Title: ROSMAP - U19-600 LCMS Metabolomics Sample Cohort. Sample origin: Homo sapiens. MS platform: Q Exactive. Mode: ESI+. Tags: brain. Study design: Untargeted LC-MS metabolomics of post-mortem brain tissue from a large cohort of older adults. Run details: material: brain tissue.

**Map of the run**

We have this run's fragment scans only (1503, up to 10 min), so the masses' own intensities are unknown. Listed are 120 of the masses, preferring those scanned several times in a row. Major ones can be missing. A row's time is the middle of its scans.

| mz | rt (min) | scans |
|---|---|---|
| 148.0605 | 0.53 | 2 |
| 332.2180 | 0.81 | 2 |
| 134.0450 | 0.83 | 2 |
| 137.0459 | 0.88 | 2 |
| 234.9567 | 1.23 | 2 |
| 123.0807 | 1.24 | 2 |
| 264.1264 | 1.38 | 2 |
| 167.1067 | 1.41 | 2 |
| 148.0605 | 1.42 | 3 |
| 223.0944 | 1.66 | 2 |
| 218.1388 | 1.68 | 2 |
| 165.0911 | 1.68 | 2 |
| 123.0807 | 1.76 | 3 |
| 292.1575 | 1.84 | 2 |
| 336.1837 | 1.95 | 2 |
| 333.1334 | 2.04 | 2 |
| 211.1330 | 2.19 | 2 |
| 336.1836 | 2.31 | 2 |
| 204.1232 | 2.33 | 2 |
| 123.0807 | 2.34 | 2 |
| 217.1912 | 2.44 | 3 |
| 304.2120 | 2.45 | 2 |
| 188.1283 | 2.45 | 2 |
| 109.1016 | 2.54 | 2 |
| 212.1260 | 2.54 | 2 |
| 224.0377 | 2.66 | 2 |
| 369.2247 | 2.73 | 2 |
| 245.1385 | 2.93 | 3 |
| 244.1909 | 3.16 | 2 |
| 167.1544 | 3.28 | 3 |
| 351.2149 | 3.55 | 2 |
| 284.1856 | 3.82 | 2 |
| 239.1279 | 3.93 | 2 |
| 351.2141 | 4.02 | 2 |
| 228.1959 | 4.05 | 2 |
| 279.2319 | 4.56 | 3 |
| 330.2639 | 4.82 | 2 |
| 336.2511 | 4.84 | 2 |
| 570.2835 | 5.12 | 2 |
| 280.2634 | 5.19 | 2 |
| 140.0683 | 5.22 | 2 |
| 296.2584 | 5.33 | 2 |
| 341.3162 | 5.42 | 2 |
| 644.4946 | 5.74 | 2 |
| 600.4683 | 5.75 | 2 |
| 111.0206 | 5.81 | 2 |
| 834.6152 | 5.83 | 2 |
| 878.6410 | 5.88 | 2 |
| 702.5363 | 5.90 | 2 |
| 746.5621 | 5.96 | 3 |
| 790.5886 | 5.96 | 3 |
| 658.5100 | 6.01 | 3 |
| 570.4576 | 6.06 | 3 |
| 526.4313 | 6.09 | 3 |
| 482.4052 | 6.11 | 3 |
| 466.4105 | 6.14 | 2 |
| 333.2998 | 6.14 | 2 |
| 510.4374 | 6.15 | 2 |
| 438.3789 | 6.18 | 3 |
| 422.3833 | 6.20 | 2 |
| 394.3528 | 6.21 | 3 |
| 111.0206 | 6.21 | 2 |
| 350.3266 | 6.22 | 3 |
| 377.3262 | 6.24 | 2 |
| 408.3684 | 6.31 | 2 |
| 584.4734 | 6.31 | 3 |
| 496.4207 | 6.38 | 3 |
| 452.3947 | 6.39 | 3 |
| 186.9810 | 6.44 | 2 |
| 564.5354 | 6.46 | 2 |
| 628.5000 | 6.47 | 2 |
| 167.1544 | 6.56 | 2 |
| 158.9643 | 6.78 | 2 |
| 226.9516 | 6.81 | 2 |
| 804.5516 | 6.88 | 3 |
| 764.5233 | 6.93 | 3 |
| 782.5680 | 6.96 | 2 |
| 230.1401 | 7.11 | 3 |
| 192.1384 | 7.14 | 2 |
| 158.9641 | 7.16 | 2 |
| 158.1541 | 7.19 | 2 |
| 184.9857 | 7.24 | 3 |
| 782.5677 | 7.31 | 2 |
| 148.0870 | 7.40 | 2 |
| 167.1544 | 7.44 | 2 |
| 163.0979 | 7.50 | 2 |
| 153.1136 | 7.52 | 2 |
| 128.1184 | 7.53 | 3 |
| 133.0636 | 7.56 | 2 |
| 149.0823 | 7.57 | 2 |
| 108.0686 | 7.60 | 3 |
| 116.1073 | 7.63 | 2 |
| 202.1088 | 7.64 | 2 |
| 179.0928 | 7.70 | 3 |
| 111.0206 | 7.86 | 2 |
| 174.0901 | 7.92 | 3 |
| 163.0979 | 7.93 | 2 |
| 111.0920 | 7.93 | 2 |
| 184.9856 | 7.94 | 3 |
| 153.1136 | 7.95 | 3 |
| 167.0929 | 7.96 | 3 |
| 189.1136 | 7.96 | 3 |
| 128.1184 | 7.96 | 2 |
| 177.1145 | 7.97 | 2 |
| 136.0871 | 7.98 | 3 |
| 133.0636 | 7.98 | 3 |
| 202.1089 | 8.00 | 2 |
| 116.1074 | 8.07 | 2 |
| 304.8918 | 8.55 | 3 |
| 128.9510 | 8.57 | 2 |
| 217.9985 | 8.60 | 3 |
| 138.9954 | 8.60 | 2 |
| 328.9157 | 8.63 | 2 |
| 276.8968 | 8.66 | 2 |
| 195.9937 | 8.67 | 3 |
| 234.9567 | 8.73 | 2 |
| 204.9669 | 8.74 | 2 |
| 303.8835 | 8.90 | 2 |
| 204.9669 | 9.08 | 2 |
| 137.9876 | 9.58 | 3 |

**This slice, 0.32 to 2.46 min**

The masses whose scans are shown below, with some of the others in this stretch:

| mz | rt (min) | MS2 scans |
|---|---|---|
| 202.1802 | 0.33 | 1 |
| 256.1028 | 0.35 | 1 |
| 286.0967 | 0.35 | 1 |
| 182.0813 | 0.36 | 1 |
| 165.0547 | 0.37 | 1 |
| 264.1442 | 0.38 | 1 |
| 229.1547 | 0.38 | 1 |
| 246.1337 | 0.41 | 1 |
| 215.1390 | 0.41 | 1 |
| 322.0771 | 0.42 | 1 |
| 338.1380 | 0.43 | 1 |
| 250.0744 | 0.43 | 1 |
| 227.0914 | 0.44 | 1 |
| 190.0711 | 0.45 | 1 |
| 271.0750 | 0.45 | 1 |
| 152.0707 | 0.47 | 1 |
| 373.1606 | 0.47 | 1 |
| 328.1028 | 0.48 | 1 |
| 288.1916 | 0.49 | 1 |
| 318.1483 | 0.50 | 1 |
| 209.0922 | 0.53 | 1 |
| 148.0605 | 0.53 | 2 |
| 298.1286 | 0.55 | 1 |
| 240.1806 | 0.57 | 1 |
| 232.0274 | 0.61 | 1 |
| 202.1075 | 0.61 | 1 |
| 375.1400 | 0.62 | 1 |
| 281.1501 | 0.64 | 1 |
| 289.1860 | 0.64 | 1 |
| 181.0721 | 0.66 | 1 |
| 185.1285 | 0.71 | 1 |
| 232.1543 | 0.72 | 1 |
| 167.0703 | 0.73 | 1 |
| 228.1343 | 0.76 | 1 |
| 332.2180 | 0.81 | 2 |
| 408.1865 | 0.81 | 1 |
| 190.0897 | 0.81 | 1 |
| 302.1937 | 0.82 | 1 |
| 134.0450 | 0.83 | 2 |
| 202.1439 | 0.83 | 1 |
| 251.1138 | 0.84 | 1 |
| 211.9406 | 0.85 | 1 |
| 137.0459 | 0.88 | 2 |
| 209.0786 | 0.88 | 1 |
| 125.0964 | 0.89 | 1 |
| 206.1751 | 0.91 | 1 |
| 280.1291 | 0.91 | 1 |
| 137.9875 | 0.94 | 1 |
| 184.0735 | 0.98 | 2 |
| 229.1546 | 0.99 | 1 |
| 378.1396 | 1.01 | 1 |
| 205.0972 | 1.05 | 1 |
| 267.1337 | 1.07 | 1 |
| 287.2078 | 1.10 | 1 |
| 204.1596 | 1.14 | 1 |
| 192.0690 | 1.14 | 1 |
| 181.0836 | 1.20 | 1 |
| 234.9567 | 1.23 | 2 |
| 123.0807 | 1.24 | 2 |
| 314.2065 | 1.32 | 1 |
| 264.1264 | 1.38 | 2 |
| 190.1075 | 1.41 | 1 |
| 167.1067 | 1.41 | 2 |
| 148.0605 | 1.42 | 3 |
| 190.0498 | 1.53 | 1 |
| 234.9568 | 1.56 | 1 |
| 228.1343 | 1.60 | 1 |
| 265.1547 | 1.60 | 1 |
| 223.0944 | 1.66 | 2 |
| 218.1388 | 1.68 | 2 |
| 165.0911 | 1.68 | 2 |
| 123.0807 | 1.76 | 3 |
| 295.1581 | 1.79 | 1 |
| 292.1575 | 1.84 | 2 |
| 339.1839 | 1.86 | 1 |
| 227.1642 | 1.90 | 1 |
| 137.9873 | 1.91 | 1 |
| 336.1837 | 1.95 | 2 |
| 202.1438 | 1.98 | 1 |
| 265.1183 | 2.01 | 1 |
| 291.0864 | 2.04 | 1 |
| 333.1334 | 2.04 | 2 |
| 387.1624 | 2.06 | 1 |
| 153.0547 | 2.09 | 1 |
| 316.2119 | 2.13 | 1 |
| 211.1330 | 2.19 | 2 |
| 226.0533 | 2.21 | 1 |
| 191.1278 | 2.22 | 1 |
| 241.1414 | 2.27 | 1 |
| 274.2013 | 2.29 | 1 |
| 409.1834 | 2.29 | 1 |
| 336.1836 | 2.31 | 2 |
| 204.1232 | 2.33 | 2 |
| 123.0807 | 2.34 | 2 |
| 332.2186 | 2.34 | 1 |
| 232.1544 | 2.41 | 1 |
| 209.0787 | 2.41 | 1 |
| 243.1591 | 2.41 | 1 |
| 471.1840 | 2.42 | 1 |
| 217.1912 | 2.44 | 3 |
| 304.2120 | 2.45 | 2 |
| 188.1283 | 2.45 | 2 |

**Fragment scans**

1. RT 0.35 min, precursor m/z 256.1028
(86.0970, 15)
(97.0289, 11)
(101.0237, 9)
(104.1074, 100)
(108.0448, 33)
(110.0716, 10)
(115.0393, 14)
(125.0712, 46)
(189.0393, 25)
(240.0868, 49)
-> Composition C8H18NO8+; not identified further. Estimated probability 0.99.
Peak formulas, by exact mass:
- 189.0393 C7H9O6+
- 115.0393 C5H7O3+
- 101.0237 C4H5O3+
- 97.0289 C5H5O2+

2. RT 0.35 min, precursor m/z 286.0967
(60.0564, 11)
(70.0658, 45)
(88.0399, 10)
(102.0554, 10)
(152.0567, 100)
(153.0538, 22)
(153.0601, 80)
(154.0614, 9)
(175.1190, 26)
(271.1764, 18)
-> Low-mass fragments fit 102.0554 C4H8NO2+, 88.0399 C3H6NO2+.

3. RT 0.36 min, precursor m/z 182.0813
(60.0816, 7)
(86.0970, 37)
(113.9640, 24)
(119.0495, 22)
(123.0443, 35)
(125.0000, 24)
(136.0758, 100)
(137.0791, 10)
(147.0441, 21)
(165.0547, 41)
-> Formula C9H11NO3, ion [M+H]+. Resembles Tyrosine (NC(Cc1ccc(O)cc1)C(=O)O) but not peak for peak; possibly an isomer.
Peak formulas, by exact mass:
- 165.0547 C9H9O3+ loss of NH3
- 147.0441 C9H7O2+ loss of H2O + NH3
- 136.0758 C8H10NO+ loss of CH2O2
- 123.0443 C7H7O2+ loss of C2H5NO
- 119.0495 C8H7O+ loss of CH5NO2

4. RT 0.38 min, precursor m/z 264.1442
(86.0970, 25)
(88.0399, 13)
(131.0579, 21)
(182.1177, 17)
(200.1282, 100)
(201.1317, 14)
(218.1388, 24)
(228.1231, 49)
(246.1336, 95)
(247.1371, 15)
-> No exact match. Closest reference: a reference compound, CC(C)CC(NC(C=O)C(O)C(O)C(O)CO)C(=O)O ([M+H]+ 294.1547), shifted by -30.0106 (-CH2O). Likely C11H21NO6, observed as [M+H]+. The scaffold is a hypothesis.
Peak formulas, by exact mass:
- 246.1336 C11H20NO5+ loss of H2O
- 228.1231 C11H18NO4+ loss of 2 H2O
- 218.1388 C10H20NO4+ loss of CH2O2
- 200.1282 C10H18NO3+ loss of CH2O2 + H2O
- 182.1177 C10H16NO2+
- 88.0399 C3H6NO2+ loss of C8H16O4
- 86.0970 C5H12N+ loss of C6H10O6

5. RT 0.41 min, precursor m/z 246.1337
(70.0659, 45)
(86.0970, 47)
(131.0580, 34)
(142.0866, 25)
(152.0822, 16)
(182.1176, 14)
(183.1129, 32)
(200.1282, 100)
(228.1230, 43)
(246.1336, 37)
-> Comes out with scan 4, and together they fit one molecule, C11H21NO6, as [M+H]+ there and [M+H-H2O]+ here. That would make the ion C11H20NO5+.
Peak formulas, by exact mass:
- 246.1336 precursor
- 228.1230 C11H18NO4+ loss of H2O
- 200.1282 C10H18NO3+ loss of CH2O2
- 182.1176 C10H16NO2+ loss of CH2O2 + H2O
- 142.0866 C7H12NO2+ loss of C4H8O3
- 86.0970 C5H12N+ loss of C6H8O5
- 70.0659 C4H8N+ loss of C7H12O5

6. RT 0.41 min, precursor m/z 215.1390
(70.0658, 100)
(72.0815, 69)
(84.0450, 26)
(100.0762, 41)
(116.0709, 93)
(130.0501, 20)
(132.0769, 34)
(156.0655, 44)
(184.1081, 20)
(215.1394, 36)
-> Likely formula C10H18N2O3 ([M+H]+, ion C10H19N2O3+). Estimated probability 0.90.
Peak formulas, by exact mass:
- 215.1394 precursor
- 156.0655 C7H10NO3+ loss of C3H9N
- 130.0501 C5H8NO3+ loss of C5H11N
- 116.0709 C5H10NO2+ loss of C5H9NO
- 100.0762 C5H10NO+ loss of C5H9NO2
- 84.0450 C4H6NO+ loss of C6H13NO2
- 72.0815 C4H10N+ loss of C6H9NO3
- 70.0658 C4H8N+ loss of C6H11NO3

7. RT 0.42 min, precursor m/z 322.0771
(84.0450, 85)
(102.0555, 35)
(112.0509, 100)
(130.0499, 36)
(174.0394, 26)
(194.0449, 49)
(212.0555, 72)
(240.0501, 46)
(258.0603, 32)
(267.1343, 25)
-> Likely formula C11H15NO10 ([M+H]+, ion C11H16NO10+). Estimated probability 0.94.
Chance of each structure for C11H15NO10 [M+H]+:
- O=C(O)CCC(NC(=O)CC(O)(CC(=O)O)C(=O)O)C(=O)O: 0.41
- O=C(O)CCC(NC(=O)C(O)(CC(=O)O)CC(=O)O)C(=O)O: 0.08
- none of these: 0.51
Peak formulas, by exact mass:
- 240.0501 C10H10NO6+
- 212.0555 C9H10NO5+ loss of C2H6O5
- 194.0449 C9H8NO4+
- 174.0394 C6H8NO5+ loss of C5H8O5
- 130.0499 C5H8NO3+ loss of C6H8O7
- 102.0555 C4H8NO2+
- 84.0450 C4H6NO+

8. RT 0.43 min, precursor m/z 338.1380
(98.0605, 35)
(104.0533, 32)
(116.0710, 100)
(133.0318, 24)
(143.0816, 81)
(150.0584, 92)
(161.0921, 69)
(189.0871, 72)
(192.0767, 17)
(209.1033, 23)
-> Tentatively Ser-Thr-Met, CSCCC(NC(=O)C(NC(=O)C(N)CO)C(C)O)C(=O)O or a related isomer (C12H23N3O6S, [M+H]+). Estimated probability 0.52. Likely class: Carboxylic acids and derivatives.
Chance of each structure for C12H23N3O6S [M+H]+:
- Ser-Thr-Met, CSCCC(NC(=O)C(NC(=O)C(N)CO)C(C)O)C(=O)O: 0.41
- none of these: 0.59
Peak formulas, by exact mass:
- 209.1033 C8H17O6+ loss of C4H7N3S
- 192.0767 C9H10N3O2+
- 189.0871 C7H13N2O4+ loss of C5H11NO2S
- 161.0921 C6H13N2O3+ loss of C6H11NO3S
- 150.0584 C5H12NO2S+ loss of C7H12N2O4
- 143.0816 C6H11N2O2+ loss of C6H13NO4S
- 133.0318 C5H9O2S+
- 116.0710 C5H10NO2+
- 104.0533 C4H10NS+
- 98.0605 C5H8NO+

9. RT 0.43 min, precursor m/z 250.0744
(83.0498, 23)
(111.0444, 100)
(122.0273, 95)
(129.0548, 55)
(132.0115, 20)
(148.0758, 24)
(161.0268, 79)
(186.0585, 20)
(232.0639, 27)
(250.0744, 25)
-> Likely formula C9H15NO5S ([M+H]+, ion C9H16NO5S+). Estimated probability 0.96.
Chance of each structure for C9H15NO5S [M+H]+:
- CCC(=O)CC(SCC(N)C(=O)O)C(=O)O (in silico): 0.12
- none of these: 0.88
Peak formulas, by exact mass:
- 250.0744 precursor
- 232.0639 C9H14NO4S+ loss of H2O
- 186.0585 C8H12NO2S+ loss of CH2O2 + H2O
- 161.0268 C6H9O3S+ loss of C3H7NO2
- 148.0758 C9H10NO+
- 132.0115 C4H6NO2S+ loss of C5H10O3
- 129.0548 C6H9O3+ loss of C3H7NO2S
- 122.0273 C3H8NO2S+ loss of C6H8O3
- 111.0444 C6H7O2+ loss of C3H9NO3S
- 83.0498 C5H7O+ loss of C4H9NO4S

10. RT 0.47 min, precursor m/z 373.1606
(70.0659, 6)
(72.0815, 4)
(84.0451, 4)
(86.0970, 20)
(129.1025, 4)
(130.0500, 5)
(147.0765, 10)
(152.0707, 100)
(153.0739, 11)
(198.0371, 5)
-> Ion formula probably C16H25N2O8+. Estimated probability 0.61.
Peak formulas, by exact mass:
- 152.0707 C8H10NO2+
- 147.0765 C5H11N2O3+
- 130.0500 C5H8NO3+
- 129.1025 C6H13N2O+
- 86.0970 C5H12N+
- 84.0451 C4H6NO+
- 72.0815 C4H10N+
- 70.0659 C4H8N+

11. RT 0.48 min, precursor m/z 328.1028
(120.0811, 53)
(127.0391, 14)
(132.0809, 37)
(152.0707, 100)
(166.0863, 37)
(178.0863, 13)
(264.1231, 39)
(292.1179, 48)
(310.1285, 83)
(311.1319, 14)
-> Tentatively Acetaminophen glucuronide, CC(=O)Nc1ccc(OC2OC(C(=O)O)C(O)C(O)C2O)cc1 or a related isomer (C14H17NO8, [M+H]+). Estimated probability 0.59.
Peak formulas, by exact mass:
- 178.0863 C10H12NO2+ loss of C4H6O6
- 166.0863 C9H12NO2+ loss of C5H6O6
- 152.0707 C8H10NO2+ loss of C6H8O6
- 132.0809 C9H10N+ loss of C5H8O8
- 127.0391 C6H7O3+
- 120.0811 C8H10N+

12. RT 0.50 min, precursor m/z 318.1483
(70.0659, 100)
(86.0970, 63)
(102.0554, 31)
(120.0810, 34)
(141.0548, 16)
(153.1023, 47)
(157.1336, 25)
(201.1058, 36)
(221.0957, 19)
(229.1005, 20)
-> Tentatively Pro-Met-Ala, CSCCC(NC(=O)C1CCCN1)C(=O)NC(C)C(=O)O or a related isomer (C13H23N3O4S, [M+H]+). Estimated probability 0.62.
Peak formulas, by exact mass:
- 229.1005 C10H17N2O2S+ loss of C3H7NO2
- 221.0957 C8H17N2O3S+ loss of C5H7NO
- 201.1058 C9H17N2OS+ loss of C4H7NO3
- 157.1336 C8H17N2O+ loss of C5H7NO3S
- 153.1023 C8H13N2O+ loss of C5H11NO3S
- 141.0548 C7H9O3+ loss of C6H15N3OS
- 120.0810 C8H10N+ loss of C5H14N2O4S
- 102.0554 C4H8NO2+
- 86.0970 C5H12N+
- 70.0659 C4H8N+

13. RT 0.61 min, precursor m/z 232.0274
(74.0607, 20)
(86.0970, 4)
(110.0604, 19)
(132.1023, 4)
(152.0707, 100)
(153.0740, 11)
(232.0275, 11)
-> [M+H]+ of C8H9NO5S, probably Paracetamol sulfate, CC(=O)Nc1ccc(OS(=O)(=O)O)cc1. Estimated probability 0.89.
Chance of each structure for C8H9NO5S [M+H]+:
- Paracetamol sulfate, CC(=O)Nc1ccc(OS(=O)(=O)O)cc1: 0.89
- none of these: 0.11
Peak formulas, by exact mass:
- 232.0275 precursor
- 152.0707 C8H10NO2+ (piece *Oc1ccc(NC(C)=O)cc1)
- 110.0604 C6H8NO+ loss of C2H2O4S

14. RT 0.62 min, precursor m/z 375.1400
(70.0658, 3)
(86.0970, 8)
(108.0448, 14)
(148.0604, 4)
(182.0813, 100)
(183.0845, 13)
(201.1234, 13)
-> Tentatively COc1cc(NC(C)=O)ccc1OC1OC(C(=O)O)C(O)C(O)C1O or a related isomer (C15H19NO9, [M+NH4]+). Estimated probability 0.61.
Peak formulas, by exact mass:
- 201.1234 C9H17N2O3+ loss of C6H6O6
- 182.0813 C9H12NO3+ loss of C6H11NO6
- 148.0604 C5H10NO4+
- 108.0448 C6H6NO+
- 86.0970 C5H12N+

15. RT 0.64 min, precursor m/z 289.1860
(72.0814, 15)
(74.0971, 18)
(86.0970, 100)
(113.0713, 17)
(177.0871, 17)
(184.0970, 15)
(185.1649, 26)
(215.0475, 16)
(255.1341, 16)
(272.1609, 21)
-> Losses from the precursor: NH3 to 272.1609. Low-mass fragments fit 113.0713 C5H9N2O+, 86.0970 C5H12N+, 72.0814 C4H10N+.

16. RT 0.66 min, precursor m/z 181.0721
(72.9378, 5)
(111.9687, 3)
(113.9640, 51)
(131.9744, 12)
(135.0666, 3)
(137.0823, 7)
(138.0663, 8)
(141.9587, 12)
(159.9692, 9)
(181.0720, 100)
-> Composition C7H9N4O2+; not identified further.

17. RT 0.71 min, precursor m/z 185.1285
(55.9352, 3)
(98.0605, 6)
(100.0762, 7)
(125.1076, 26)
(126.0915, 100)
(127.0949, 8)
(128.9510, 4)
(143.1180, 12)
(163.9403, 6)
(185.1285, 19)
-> [M+H]+ of C9H16N2O2; best candidate, uncertain: N-[3-(2-oxopyrrolidin-1-yl)propyl]acetamide, CC(=O)NCCCN1CCCC1=O. Estimated probability 0.50.
Chance of each structure for C9H16N2O2 [M+H]+:
- N-[3-(2-oxopyrrolidin-1-yl)propyl]acetamide, CC(=O)NCCCN1CCCC1=O: 0.50
- none of these: 0.50
Peak formulas, by exact mass:
- 185.1285 precursor
- 143.1180 C7H15N2O+ loss of C2H2O
- 126.0915 C7H12NO+ loss of C2H5NO
- 125.1076 C7H13N2+ loss of C2H4O2
- 100.0762 C5H10NO+ loss of C4H7NO
- 98.0605 C5H8NO+ loss of C4H9NO

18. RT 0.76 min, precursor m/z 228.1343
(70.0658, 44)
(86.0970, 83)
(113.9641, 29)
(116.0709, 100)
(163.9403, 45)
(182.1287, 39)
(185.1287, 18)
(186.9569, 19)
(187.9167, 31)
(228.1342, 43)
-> Ion formula probably C10H18N3O3+. Estimated probability 0.53.
Peak formulas, by exact mass:
- 228.1342 precursor
- 185.1287 C9H17N2O2+ loss of HNCO
- 182.1287 C9H16N3O+ loss of CH2O2
- 116.0709 C5H10NO2+ loss of C5H8N2O
- 86.0970 C5H12N+ loss of C5H6N2O3
- 70.0658 C4H8N+ loss of C6H10N2O3

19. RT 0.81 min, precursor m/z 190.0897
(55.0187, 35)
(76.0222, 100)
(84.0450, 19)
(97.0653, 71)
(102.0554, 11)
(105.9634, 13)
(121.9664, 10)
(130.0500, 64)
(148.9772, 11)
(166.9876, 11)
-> Likely formula C8H15NO2S ([M+H]+, ion C8H16NO2S+). Estimated probability 0.87.
Peak formulas, by exact mass:
- 102.0554 C4H8NO2+ loss of C4H8S
- 97.0653 C6H9O+ loss of C2H7NOS
- 84.0450 C4H6NO+ loss of C4H10OS
- 76.0222 C2H6NS+ loss of C6H10O2
- 55.0187 C3H3O+ loss of C5H13NOS

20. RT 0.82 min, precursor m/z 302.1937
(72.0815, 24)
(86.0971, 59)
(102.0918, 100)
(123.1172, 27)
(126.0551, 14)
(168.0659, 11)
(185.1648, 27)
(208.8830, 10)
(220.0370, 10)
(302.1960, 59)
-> Low-mass fragments fit 123.1172 C9H15+, 102.0918 C5H12NO+, 86.0971 C5H12N+.

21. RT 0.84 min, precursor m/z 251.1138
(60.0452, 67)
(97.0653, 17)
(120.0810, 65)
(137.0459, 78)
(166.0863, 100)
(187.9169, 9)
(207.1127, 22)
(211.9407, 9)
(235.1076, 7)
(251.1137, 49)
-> Likely formula C11H14N4O3 ([M+H]+, ion C11H15N4O3+). Estimated probability 0.90.
Chance of each structure for C11H14N4O3 [M+H]+:
- O=C(O)CCCCCn1cnc2c(=O)[nH]cnc21 (in silico): 0.16
- Aristeromycin M, CC1CC(n2cnc3c(=O)[nH]cnc32)C(O)C1O: 0.09
- none of these: 0.75
Peak formulas, by exact mass:
- 251.1137 precursor
- 166.0863 C9H12NO2+ loss of C2H3N3O
- 137.0459 C5H5N4O+ loss of C6H10O2
- 120.0810 C8H10N+ loss of C3H5N3O3
- 97.0653 C6H9O+ loss of C5H6N4O2
- 60.0452 C2H6NO+ loss of C9H9N3O2

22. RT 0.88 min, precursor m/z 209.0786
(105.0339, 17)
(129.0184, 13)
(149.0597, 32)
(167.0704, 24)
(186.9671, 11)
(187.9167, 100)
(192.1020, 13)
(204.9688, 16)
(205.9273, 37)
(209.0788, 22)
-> Composition C9H14NaO4+; not identified further. Another ion of the same compound would help confirm this. Much of the strong signal is not assigned to this ion.

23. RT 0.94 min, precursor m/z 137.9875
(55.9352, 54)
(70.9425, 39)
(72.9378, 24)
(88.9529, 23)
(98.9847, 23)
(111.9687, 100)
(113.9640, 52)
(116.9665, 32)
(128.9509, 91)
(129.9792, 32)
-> Likely inorganic or metal-containing ion. Estimated probability 0.80.

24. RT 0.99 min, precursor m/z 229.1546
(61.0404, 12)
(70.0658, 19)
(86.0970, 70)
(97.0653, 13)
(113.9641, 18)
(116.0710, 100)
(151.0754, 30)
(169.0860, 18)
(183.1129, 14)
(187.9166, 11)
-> Tentatively H-Ile-Pro-OH, CCC(C)C(N)C(=O)N1CCCC1C(=O)O or a related isomer (C11H20N2O3, [M+H]+). Estimated probability 0.52.
Peak formulas, by exact mass:
- 183.1129 C9H15N2O2+ loss of C2H6O
- 169.0860 C9H13O3+ loss of C2H8N2
- 151.0754 C9H11O2+
- 116.0710 C5H10NO2+ loss of C6H11NO
- 97.0653 C6H9O+ loss of C5H12N2O2
- 86.0970 C5H12N+ loss of C6H9NO3
- 70.0658 C4H8N+ loss of C7H13NO3

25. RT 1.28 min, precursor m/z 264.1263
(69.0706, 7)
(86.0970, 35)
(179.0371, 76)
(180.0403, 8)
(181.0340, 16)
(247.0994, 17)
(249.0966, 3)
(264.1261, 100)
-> [M+H]+ of C14H18ClN3, probably Didesethyl Chloroquine, CC(CCCN)Nc1ccnc2cc(Cl)ccc12. Estimated probability 0.84.
Chance of each structure for C14H18ClN3 [M+H]+:
- Didesethyl Chloroquine, CC(CCCN)Nc1ccnc2cc(Cl)ccc12: 0.84
- none of these: 0.16
Peak formulas, by exact mass:
- 264.1261 precursor
- 247.0994 C14H16ClN2+ loss of NH3
- 179.0371 C9H8ClN2+ (piece *Nc1ccnc2cc(Cl)ccc12)
- 86.0970 C5H12N+ (piece *C(C)CCCN)
- 69.0706 C5H9+ loss of C9H10ClN3

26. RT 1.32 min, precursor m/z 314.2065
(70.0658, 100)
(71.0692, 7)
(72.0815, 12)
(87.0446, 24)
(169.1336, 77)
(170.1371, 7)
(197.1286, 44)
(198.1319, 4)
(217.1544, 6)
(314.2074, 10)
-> Likely Pro-Val-Val, CC(C)C(NC(=O)C(NC(=O)C1CCCN1)C(C)C)C(=O)O or a close isomer (C15H27N3O4, [M+H]+). Estimated probability 0.75.
Peak formulas, by exact mass:
- 314.2074 precursor
- 217.1544 C10H21N2O3+ loss of C5H7NO
- 197.1286 C10H17N2O2+ loss of C5H11NO2
- 169.1336 C9H17N2O+ loss of C6H11NO3
- 87.0446 C4H7O2+
- 72.0815 C4H10N+
- 70.0658 C4H8N+

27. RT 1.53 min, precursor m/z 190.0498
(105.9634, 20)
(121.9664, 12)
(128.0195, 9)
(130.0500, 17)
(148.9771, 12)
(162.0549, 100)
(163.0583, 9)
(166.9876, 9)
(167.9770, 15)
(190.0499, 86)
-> [M+H]+ of C10H7NO3, probably Kynurenic acid, O=C(O)c1cc(=O)c2ccccc2[nH]1. Estimated probability 0.79. Likely class: Quinolines and derivatives.
Chance of each structure for C10H7NO3 [M+H]+:
- Kynurenic acid, O=C(O)c1cc(=O)c2ccccc2[nH]1: 0.79
- none of these: 0.21
Peak formulas, by exact mass:
- 190.0499 precursor
- 162.0549 C9H8NO2+ loss of CO

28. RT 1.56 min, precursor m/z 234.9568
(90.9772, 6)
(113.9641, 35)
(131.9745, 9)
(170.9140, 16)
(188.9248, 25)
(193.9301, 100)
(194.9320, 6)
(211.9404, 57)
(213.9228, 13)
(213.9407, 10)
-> Likely inorganic or metal-containing ion. Estimated probability 0.80.

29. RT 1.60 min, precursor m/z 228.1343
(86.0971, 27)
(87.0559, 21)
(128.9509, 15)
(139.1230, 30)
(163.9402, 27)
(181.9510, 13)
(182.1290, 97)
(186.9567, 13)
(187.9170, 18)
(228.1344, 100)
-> Likely formula C10H17N3O3 ([M+H]+, ion C10H18N3O3+). Estimated probability 0.85.
Peak formulas, by exact mass:
- 228.1344 precursor
- 182.1290 C9H16N3O+ loss of CH2O2
- 139.1230 C8H15N2+ loss of C2H3NO3
- 87.0559 C3H7N2O+ loss of C7H11NO2
- 86.0971 C5H12N+ loss of C5H6N2O3

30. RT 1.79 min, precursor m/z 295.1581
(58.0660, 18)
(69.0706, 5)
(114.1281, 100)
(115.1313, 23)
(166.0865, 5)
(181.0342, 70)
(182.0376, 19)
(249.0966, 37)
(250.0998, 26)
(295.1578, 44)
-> Losses from the precursor: C2H7N to 250.0998. Low-mass fragments fit 114.1281 C7H16N+.

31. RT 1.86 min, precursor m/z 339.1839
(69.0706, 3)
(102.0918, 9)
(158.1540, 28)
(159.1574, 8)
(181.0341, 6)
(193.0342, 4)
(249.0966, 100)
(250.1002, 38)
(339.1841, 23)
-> Low-mass fragments fit 158.1540 C9H20NO+, 102.0918 C5H12NO+.

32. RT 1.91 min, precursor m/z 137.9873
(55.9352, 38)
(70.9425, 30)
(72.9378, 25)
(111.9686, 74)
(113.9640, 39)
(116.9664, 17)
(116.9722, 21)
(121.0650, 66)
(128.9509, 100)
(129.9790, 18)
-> Likely inorganic or metal-containing ion. Estimated probability 0.80.

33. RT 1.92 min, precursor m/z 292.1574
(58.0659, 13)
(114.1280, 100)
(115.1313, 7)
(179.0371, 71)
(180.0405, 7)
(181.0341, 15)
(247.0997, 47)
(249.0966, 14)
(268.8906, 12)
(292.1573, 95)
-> [M+H]+ of C16H22ClN3, probably Desethylchloroquine, CCNCCCC(C)Nc1ccnc2cc(Cl)ccc12. Estimated probability 0.76.
Chance of each structure for C16H22ClN3 [M+H]+:
- Desethylchloroquine, CCNCCCC(C)Nc1ccnc2cc(Cl)ccc12: 0.76
- CC(CCCN(C)C)Nc1ccnc2cc(Cl)ccc12: 0.03
- none of these: 0.21
Peak formulas, by exact mass:
- 292.1573 precursor
- 247.0997 C14H16ClN2+ loss of C2H7N
- 179.0371 C9H8ClN2+ (piece *Nc1ccnc2cc(Cl)ccc12)
- 114.1280 C7H16N+ (piece *C(C)CCCNCC)
- 58.0659 C3H8N+

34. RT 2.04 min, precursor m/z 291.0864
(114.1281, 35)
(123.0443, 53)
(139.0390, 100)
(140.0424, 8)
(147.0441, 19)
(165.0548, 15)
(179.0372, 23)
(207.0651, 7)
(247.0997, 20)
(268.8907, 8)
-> [M+H]+ of C15H14O6, probably epicatechin, Oc1cc(O)c2c(c1)OC(c1ccc(O)c(O)c1)C(O)C2. Estimated probability 0.79.
Chance of each structure for C15H14O6 [M+H]+:
- epicatechin, Oc1cc(O)c2c(c1)OC(c1ccc(O)c(O)c1)C(O)C2: 0.79
- none of these: 0.21
Peak formulas, by exact mass:
- 207.0651 C11H11O4+ loss of C4H4O2
- 165.0548 C9H9O3+ loss of C6H6O3
- 147.0441 C9H7O2+ loss of C6H8O4
- 139.0390 C7H7O3+ loss of C8H8O3
- 123.0443 C7H7O2+ loss of C8H8O4

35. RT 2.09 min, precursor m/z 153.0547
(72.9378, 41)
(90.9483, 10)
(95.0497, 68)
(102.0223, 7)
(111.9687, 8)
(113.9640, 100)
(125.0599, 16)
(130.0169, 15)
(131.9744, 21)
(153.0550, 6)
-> Likely formula C8H8O3 ([M+H]+, ion C8H9O3+). Much of the strong signal is not assigned to this ion.

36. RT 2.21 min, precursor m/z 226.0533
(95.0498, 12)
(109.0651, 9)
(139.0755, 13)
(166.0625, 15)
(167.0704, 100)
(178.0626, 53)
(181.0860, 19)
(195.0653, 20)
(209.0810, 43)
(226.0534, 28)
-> Low-mass fragments fit 109.0651 C7H9O+, 95.0498 C6H7O+.

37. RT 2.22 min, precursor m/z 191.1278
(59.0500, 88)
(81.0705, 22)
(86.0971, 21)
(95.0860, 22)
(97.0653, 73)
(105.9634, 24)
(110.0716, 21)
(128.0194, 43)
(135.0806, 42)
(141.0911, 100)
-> Low-mass fragments fit 110.0716 C5H8N3+, 86.0971 C5H12N+.

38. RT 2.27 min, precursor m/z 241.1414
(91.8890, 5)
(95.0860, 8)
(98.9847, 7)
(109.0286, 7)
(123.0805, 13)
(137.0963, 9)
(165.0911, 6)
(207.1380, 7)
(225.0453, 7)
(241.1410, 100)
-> No confident match or formula.

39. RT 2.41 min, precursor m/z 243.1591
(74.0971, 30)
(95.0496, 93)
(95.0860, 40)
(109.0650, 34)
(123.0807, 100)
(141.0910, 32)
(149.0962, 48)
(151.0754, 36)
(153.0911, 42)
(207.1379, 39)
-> Likely formula C13H22O4 ([M+H]+, ion C13H23O4+). Estimated probability 0.86.
Peak formulas, by exact mass:
- 207.1379 C13H19O2+ loss of 2 H2O
- 153.0911 C9H13O2+ loss of C4H10O2
- 149.0962 C10H13O+
- 141.0910 C8H13O2+ loss of C5H10O2
- 123.0807 C8H11O+ loss of C5H12O3
- 109.0650 C7H9O+ loss of C6H14O3
- 95.0860 C7H11+ loss of C6H12O4
- 95.0496 C6H7O+ loss of C7H16O3

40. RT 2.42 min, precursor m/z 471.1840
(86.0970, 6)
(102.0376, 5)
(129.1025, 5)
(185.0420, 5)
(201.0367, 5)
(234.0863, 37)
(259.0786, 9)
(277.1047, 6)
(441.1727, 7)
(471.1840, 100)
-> Low-mass fragments fit 129.1025 C6H13N2O+, 86.0970 C5H12N+.

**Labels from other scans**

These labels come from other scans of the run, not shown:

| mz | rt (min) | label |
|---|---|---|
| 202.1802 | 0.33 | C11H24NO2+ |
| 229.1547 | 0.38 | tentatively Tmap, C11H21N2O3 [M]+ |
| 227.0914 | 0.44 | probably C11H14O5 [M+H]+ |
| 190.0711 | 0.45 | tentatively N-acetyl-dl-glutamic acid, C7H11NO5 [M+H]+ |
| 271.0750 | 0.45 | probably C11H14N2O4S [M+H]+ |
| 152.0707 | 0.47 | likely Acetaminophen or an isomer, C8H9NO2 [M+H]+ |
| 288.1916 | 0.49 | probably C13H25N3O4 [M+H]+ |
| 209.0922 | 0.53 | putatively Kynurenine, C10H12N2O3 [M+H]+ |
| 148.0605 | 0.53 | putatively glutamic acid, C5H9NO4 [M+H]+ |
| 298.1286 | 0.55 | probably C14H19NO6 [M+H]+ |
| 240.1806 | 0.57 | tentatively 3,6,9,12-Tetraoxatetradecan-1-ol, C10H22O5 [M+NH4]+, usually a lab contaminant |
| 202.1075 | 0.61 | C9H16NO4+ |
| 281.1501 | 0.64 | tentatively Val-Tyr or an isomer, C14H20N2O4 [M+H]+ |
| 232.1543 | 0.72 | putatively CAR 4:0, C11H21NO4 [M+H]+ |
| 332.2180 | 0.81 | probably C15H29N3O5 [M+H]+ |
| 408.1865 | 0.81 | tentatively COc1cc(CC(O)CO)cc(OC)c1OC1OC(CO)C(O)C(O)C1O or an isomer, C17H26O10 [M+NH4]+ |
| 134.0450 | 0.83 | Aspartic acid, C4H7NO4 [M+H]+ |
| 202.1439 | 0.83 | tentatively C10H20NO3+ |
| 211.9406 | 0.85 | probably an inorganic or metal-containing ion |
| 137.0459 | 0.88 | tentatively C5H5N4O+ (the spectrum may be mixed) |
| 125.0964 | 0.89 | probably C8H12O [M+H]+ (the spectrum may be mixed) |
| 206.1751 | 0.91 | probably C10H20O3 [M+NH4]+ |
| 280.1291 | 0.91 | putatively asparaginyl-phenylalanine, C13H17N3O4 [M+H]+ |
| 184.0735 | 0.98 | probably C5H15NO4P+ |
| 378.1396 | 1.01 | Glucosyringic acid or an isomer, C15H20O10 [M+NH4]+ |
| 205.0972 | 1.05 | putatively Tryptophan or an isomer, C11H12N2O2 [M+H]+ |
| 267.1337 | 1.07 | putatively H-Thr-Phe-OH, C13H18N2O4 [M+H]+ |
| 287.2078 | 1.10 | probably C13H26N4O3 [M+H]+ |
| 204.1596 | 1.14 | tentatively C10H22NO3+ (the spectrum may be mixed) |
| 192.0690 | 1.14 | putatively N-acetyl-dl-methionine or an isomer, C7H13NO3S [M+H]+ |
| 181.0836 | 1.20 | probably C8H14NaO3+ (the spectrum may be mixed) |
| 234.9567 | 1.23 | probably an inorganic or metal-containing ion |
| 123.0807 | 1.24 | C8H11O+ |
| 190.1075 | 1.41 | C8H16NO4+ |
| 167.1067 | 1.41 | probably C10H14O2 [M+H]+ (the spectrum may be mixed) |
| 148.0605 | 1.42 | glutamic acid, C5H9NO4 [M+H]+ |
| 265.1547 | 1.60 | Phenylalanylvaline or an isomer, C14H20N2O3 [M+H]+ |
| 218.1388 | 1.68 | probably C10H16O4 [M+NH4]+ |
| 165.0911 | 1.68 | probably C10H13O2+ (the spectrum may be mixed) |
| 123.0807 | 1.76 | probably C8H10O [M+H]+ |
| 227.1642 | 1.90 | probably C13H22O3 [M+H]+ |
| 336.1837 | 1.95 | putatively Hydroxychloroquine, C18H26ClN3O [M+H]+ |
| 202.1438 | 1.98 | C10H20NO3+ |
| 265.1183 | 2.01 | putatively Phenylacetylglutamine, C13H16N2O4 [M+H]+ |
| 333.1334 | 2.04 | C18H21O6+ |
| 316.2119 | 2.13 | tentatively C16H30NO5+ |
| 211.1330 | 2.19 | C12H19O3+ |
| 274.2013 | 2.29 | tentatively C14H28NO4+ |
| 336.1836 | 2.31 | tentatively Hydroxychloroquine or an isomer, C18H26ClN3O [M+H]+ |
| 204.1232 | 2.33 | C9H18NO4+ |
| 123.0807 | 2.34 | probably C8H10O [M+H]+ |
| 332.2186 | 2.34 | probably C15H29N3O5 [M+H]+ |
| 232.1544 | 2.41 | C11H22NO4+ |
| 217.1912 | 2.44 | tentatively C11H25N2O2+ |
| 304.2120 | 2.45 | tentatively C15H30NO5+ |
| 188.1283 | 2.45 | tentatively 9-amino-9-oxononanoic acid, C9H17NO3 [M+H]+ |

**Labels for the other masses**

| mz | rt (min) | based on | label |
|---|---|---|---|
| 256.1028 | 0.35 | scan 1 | C8H18NO8+ |
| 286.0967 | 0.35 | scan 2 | unknown |
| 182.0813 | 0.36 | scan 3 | tentatively Tyrosine or an isomer, C9H11NO3 [M+H]+ |
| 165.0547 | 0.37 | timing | probably [M+H-NH3]+ of the molecule that gives 182.0813 (tentatively Tyrosine or an isomer) |
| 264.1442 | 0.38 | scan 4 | probably C11H21NO6 [M+H]+ |
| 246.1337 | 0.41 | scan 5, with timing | probably [M+H-H2O]+ of the molecule that gives 264.1442 (C11H21NO6) |
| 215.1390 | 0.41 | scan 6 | probably C10H18N2O3 [M+H]+ |
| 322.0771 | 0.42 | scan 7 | probably C11H15NO10 [M+H]+ |
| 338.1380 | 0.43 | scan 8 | tentatively Ser-Thr-Met or an isomer, C12H23N3O6S [M+H]+ |
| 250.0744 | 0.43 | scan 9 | probably C9H15NO5S [M+H]+ |
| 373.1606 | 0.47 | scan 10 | tentatively C16H25N2O8+ |
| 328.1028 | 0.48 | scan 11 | tentatively Acetaminophen glucuronide or an isomer, C14H17NO8 [M+H]+ |
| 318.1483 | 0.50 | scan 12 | tentatively Pro-Met-Ala or an isomer, C13H23N3O4S [M+H]+ |
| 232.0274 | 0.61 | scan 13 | likely Paracetamol sulfate, C8H9NO5S [M+H]+ |
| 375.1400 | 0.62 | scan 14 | tentatively COc1cc(NC(C)=O)ccc1OC1OC(C(=O)O)C(O)C(O)C1O or an isomer, C15H19NO9 [M+NH4]+ |
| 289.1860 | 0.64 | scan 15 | unknown |
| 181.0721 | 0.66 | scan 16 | probably C7H9N4O2+ |
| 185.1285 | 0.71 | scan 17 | tentatively N-[3-(2-oxopyrrolidin-1-yl)propyl]acetamide, C9H16N2O2 [M+H]+ |
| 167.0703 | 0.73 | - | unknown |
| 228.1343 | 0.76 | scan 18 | tentatively C10H18N3O3+ |
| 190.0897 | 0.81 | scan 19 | probably C8H15NO2S [M+H]+ |
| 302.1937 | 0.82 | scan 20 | unknown |
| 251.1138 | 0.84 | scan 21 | probably C11H14N4O3 [M+H]+ |
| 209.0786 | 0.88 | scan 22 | probably C9H14NaO4+ (the spectrum may be mixed) |
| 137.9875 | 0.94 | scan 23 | probably an inorganic or metal-containing ion |
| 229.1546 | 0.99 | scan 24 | tentatively H-Ile-Pro-OH or an isomer, C11H20N2O3 [M+H]+ |
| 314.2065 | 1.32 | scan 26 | likely Pro-Val-Val or an isomer, C15H27N3O4 [M+H]+ |
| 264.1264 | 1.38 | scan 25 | likely Didesethyl Chloroquine, C14H18ClN3 [M+H]+ |
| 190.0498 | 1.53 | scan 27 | likely Kynurenic acid, C10H7NO3 [M+H]+ |
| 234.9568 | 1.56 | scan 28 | probably an inorganic or metal-containing ion |
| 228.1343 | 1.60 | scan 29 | probably C10H17N3O3 [M+H]+ |
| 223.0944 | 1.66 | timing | probably [M+Na]+ of the molecule that gives 218.1388 (C10H16O4) |
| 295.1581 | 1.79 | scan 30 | unknown |
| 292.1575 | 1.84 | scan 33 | likely Desethylchloroquine, C16H22ClN3 [M+H]+ |
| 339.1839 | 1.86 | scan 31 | unknown |
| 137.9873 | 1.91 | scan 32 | probably an inorganic or metal-containing ion |
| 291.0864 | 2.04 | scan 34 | likely epicatechin, C15H14O6 [M+H]+ |
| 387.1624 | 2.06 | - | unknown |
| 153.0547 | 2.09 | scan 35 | probably C8H8O3 [M+H]+ (the spectrum may be mixed) |
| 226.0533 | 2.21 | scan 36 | unknown |
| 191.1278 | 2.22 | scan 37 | unknown |
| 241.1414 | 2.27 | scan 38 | unknown |
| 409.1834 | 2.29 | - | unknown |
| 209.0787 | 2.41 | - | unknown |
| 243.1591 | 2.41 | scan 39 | probably C13H22O4 [M+H]+ |
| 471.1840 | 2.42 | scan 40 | unknown |

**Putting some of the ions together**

- At 0.36 min, 2 masses probably come from one molecule, tentatively Tyrosine or an isomer (C9H11NO3): 182.0813 [M+H]+ and 165.0547 [M+H-NH3]+.
- At 0.38 min, 2 masses probably come from one molecule, C11H21NO6: 264.1442 [M+H]+ and 246.1337 [M+H-H2O]+.
- At 1.68 min, 2 masses probably come from one molecule, C10H16O4: 218.1388 [M+NH4]+ and 223.0944 [M+Na]+.